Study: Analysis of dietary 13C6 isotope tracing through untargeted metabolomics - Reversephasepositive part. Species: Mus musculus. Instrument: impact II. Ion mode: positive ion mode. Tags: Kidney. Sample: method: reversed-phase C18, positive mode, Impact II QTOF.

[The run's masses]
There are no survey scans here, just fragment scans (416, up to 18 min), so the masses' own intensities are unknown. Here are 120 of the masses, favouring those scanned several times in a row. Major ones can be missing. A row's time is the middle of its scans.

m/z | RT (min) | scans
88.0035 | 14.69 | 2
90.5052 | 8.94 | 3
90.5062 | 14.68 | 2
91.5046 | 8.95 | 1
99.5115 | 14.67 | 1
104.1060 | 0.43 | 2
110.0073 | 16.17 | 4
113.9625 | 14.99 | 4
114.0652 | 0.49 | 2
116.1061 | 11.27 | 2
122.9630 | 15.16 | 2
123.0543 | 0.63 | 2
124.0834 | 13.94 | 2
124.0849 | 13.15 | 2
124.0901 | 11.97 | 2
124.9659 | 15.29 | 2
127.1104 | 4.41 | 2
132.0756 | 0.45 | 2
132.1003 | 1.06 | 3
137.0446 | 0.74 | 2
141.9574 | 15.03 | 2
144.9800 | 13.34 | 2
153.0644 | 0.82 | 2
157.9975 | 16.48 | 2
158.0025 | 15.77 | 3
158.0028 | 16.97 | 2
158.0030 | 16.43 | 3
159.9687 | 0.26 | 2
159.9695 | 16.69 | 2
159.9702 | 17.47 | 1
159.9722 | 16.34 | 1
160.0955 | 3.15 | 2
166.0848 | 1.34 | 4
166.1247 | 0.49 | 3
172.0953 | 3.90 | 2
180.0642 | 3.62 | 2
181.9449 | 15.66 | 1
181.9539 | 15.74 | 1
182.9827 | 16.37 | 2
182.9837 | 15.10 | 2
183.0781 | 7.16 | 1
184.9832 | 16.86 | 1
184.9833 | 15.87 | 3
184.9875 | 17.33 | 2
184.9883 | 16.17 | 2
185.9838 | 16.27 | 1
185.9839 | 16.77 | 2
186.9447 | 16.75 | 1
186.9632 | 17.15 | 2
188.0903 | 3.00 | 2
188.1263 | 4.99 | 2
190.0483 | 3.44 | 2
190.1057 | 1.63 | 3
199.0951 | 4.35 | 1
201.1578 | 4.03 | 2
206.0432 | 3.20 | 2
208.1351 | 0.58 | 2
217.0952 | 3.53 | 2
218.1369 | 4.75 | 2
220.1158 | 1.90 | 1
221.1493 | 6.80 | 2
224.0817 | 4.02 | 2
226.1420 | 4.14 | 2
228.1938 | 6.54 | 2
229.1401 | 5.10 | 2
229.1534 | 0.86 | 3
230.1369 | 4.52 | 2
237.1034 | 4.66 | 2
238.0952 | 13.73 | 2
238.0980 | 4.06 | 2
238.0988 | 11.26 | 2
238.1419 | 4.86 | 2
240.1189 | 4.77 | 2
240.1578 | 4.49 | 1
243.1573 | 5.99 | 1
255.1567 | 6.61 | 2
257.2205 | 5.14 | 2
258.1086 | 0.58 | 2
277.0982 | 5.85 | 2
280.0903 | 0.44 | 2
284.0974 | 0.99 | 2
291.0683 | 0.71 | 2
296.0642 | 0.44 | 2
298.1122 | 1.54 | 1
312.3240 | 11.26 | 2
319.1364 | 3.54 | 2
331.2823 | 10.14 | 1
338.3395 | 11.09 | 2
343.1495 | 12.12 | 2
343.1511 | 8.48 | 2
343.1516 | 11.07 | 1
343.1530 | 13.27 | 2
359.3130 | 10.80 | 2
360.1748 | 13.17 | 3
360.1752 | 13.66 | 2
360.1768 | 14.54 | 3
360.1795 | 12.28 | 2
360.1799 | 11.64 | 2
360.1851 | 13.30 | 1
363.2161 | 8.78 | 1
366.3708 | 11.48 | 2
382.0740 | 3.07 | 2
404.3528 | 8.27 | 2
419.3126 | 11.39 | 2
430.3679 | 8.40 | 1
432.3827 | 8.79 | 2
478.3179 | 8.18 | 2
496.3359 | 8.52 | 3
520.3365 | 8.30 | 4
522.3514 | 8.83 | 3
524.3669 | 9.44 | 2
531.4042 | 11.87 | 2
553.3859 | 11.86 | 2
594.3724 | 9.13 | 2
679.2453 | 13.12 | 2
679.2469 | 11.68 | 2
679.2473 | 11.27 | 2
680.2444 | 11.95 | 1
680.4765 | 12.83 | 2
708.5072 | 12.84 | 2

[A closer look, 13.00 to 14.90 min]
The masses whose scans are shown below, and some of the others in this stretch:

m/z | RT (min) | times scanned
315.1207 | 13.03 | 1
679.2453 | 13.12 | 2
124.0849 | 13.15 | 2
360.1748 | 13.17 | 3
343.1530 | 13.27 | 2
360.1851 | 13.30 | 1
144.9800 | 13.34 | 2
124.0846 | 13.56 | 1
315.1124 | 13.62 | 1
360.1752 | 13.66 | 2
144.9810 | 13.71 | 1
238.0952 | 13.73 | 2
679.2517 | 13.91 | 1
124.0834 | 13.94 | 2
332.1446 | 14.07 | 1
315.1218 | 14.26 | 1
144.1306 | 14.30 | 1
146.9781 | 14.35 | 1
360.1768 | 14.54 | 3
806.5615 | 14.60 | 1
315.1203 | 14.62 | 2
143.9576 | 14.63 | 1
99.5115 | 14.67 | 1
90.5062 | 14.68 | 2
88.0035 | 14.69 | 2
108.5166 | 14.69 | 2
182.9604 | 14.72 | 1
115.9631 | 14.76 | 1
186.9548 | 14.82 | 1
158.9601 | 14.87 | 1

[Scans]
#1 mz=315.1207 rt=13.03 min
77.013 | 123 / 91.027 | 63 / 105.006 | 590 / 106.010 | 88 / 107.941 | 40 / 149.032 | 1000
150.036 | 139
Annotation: Composition C18H19O5+; not identified further. A better scan would help confirm this. Much of the strong signal is not assigned to this ion.

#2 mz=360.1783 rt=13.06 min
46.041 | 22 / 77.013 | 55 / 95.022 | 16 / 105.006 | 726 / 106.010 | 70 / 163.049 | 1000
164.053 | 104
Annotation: Ion formula probably C20H26NO5+. A better scan would help confirm this.

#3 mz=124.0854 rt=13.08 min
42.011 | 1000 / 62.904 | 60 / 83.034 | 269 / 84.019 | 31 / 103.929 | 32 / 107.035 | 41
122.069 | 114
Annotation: Ion formula probably C6H10N3+. A better scan would help confirm this.

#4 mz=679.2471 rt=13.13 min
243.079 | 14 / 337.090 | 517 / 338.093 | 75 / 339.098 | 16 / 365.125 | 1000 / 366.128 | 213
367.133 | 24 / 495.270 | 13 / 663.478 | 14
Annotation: Candidate ion formulas, none certain: C33H44O13P+ 0.19.

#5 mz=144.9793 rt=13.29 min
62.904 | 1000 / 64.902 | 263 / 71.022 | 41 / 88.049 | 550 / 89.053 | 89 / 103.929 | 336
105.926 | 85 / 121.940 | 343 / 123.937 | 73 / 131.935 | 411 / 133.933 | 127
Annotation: Reads as inorganic or metal-containing ion. Confidence 0.80.

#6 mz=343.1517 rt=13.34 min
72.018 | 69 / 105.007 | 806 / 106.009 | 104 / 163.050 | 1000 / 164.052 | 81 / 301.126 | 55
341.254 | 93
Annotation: Composition C20H23O5+; not identified further. A better scan would help confirm this. Much of the strong signal is not assigned to this ion.

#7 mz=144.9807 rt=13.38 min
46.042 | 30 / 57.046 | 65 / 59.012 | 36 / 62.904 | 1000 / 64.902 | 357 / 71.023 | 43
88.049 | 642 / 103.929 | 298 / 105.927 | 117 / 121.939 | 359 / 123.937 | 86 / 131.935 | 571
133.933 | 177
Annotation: Reads as inorganic or metal-containing ion. Confidence 0.80.

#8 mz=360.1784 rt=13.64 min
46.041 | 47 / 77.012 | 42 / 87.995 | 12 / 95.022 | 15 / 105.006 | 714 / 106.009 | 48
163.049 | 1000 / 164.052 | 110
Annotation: Ion formula probably C20H26NO5+. A better scan would help confirm this.

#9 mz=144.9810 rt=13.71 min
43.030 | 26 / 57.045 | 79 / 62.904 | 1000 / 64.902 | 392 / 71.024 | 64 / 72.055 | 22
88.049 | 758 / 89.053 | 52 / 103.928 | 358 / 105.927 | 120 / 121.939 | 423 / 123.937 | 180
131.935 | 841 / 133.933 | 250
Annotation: Reads as inorganic or metal-containing ion. Confidence 0.80.

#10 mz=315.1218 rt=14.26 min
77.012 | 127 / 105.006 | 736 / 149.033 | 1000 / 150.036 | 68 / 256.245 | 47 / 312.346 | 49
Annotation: Ion formula probably C18H19O5+. A better scan would help confirm this. Much of the strong signal is not assigned to this ion.

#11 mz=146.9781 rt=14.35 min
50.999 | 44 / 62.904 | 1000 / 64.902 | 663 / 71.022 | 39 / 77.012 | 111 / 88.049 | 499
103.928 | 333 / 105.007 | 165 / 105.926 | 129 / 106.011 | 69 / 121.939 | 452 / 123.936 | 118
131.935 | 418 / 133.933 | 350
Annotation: Reads as inorganic or metal-containing ion. Confidence 0.80.

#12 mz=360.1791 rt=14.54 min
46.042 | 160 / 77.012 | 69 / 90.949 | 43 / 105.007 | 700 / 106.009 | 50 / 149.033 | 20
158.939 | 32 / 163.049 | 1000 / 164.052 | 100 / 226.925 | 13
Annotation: Ion formula probably C20H26NO5+. A better scan would help confirm this. Much of the strong signal is not assigned to this ion.

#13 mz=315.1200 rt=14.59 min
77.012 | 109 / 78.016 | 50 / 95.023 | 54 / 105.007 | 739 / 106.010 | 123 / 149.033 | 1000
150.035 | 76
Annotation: Composition C18H19O5+; not identified further. A better scan would help confirm this. Much of the strong signal is not assigned to this ion.

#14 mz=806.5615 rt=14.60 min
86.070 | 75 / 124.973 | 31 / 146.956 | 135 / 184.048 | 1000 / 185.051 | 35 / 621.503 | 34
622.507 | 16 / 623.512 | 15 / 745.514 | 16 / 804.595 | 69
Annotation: Ion formula probably C46H81NO8P+. Confidence 0.90. Class: Glycerophospholipids. A better scan would help confirm this.

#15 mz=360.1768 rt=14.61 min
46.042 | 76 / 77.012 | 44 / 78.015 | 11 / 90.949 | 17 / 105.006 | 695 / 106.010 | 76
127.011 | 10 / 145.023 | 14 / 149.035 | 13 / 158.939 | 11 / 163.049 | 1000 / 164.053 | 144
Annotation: Ion formula probably C20H26NO5+. A better scan would help confirm this. Much of the strong signal is not assigned to this ion.

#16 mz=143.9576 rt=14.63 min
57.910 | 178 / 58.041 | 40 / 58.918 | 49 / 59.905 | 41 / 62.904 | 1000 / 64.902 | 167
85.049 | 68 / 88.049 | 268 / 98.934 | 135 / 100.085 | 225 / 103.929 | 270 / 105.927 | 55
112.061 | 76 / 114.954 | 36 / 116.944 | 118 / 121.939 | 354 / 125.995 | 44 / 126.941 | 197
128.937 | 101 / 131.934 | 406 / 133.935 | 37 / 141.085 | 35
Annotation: Reads as inorganic or metal-containing ion. Confidence 0.65.

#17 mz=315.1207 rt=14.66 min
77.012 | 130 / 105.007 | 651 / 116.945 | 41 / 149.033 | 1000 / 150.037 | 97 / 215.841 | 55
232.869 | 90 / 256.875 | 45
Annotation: Composition C18H19O5+; not identified further. A better scan would help confirm this. Much of the strong signal is not assigned to this ion.

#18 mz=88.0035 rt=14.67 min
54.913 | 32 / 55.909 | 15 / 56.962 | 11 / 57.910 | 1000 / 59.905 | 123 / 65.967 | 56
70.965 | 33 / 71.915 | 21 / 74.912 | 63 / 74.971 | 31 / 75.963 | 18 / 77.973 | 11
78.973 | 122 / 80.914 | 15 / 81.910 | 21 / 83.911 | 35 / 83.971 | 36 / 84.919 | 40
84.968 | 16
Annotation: Reads as inorganic or metal-containing ion. Confidence 0.80.

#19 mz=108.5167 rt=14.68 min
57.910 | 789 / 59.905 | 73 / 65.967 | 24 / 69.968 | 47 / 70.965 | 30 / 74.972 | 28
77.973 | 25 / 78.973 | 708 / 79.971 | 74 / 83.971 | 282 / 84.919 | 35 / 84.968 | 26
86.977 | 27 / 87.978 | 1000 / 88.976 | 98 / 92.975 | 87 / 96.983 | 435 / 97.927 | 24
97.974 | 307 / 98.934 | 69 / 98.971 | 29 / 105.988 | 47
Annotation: Reads as inorganic or metal-containing ion. Confidence 0.80.

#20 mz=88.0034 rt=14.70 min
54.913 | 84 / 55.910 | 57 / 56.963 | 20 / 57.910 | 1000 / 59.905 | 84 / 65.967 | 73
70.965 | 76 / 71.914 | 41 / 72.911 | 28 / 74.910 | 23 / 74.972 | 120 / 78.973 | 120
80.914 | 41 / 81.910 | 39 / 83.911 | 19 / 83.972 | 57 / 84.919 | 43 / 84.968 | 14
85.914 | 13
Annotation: Reads as inorganic or metal-containing ion. Confidence 0.80.

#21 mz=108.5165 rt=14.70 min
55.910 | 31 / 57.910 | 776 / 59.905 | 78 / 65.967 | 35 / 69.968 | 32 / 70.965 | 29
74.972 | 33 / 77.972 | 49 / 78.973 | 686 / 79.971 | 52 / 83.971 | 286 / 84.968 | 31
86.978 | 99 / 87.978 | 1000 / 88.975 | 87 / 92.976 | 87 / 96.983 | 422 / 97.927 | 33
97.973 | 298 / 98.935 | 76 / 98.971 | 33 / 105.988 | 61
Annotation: Reads as inorganic or metal-containing ion. Confidence 0.80.

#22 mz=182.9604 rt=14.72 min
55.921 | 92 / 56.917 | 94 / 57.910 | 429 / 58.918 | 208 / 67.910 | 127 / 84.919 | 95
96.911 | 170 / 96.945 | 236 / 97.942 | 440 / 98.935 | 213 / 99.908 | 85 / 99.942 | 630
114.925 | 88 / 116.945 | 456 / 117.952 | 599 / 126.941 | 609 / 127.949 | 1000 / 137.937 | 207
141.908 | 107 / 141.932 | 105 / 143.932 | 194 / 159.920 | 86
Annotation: Reads as inorganic or metal-containing ion. Confidence 0.80.

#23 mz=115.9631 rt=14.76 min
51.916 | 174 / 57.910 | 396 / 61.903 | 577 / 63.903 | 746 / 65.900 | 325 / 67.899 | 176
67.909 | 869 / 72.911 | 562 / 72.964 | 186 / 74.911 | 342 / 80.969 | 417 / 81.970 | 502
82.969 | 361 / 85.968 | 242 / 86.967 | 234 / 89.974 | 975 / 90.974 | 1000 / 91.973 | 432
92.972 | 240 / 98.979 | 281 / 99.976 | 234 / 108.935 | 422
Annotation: Reads as inorganic or metal-containing ion. Confidence 0.65.

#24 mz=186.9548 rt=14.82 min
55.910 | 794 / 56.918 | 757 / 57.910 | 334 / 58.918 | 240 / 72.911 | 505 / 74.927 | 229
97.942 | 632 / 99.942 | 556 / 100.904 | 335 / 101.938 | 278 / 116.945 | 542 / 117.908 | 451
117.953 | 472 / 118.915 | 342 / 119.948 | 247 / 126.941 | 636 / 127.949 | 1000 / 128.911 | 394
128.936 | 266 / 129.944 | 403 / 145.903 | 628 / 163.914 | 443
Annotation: Reads as inorganic or metal-containing ion. Confidence 0.80.

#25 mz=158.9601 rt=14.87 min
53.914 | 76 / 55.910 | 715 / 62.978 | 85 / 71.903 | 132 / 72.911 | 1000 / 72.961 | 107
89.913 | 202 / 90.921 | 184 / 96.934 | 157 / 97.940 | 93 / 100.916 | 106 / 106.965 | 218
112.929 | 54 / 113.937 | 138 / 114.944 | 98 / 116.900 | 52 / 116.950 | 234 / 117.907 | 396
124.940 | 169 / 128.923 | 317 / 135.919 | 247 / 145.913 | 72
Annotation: Reads as inorganic or metal-containing ion. Confidence 0.80.

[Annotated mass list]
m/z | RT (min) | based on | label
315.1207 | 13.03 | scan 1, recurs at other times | probably C18H19O5+ (the spectrum may be mixed) (perhaps background, or a peak's tail)
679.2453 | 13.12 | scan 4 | unknown
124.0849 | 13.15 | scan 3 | tentatively C6H10N3+
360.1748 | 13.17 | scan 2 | tentatively C20H26NO5+
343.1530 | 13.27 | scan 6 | probably C20H23O5+ (the spectrum may be mixed)
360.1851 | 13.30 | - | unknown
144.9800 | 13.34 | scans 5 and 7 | probably an inorganic or metal-containing ion
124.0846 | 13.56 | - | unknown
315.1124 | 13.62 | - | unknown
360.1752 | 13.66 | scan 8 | tentatively C20H26NO5+
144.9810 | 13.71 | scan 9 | probably an inorganic or metal-containing ion
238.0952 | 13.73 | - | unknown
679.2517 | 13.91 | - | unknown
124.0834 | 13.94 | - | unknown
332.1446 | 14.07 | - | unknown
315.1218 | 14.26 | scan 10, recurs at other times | tentatively C18H19O5+ (the spectrum may be mixed) (perhaps background, or a peak's tail)
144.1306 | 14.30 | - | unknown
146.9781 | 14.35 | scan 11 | probably an inorganic or metal-containing ion
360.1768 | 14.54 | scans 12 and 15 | tentatively C20H26NO5+ (the spectrum may be mixed)
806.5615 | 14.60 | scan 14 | tentatively C46H81NO8P+
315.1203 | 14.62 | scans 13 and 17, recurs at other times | probably C18H19O5+ (the spectrum may be mixed) (perhaps background, or a peak's tail)
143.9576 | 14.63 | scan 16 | probably an inorganic or metal-containing ion
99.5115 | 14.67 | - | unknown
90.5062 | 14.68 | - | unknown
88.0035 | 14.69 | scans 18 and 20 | probably an inorganic or metal-containing ion
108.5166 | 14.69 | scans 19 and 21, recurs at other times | probably an inorganic or metal-containing ion (perhaps background, or a peak's tail)
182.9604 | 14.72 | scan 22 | probably an inorganic or metal-containing ion
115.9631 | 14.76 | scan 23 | probably an inorganic or metal-containing ion
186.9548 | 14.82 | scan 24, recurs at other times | probably an inorganic or metal-containing ion (perhaps background, or a peak's tail)
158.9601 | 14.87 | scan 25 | probably an inorganic or metal-containing ion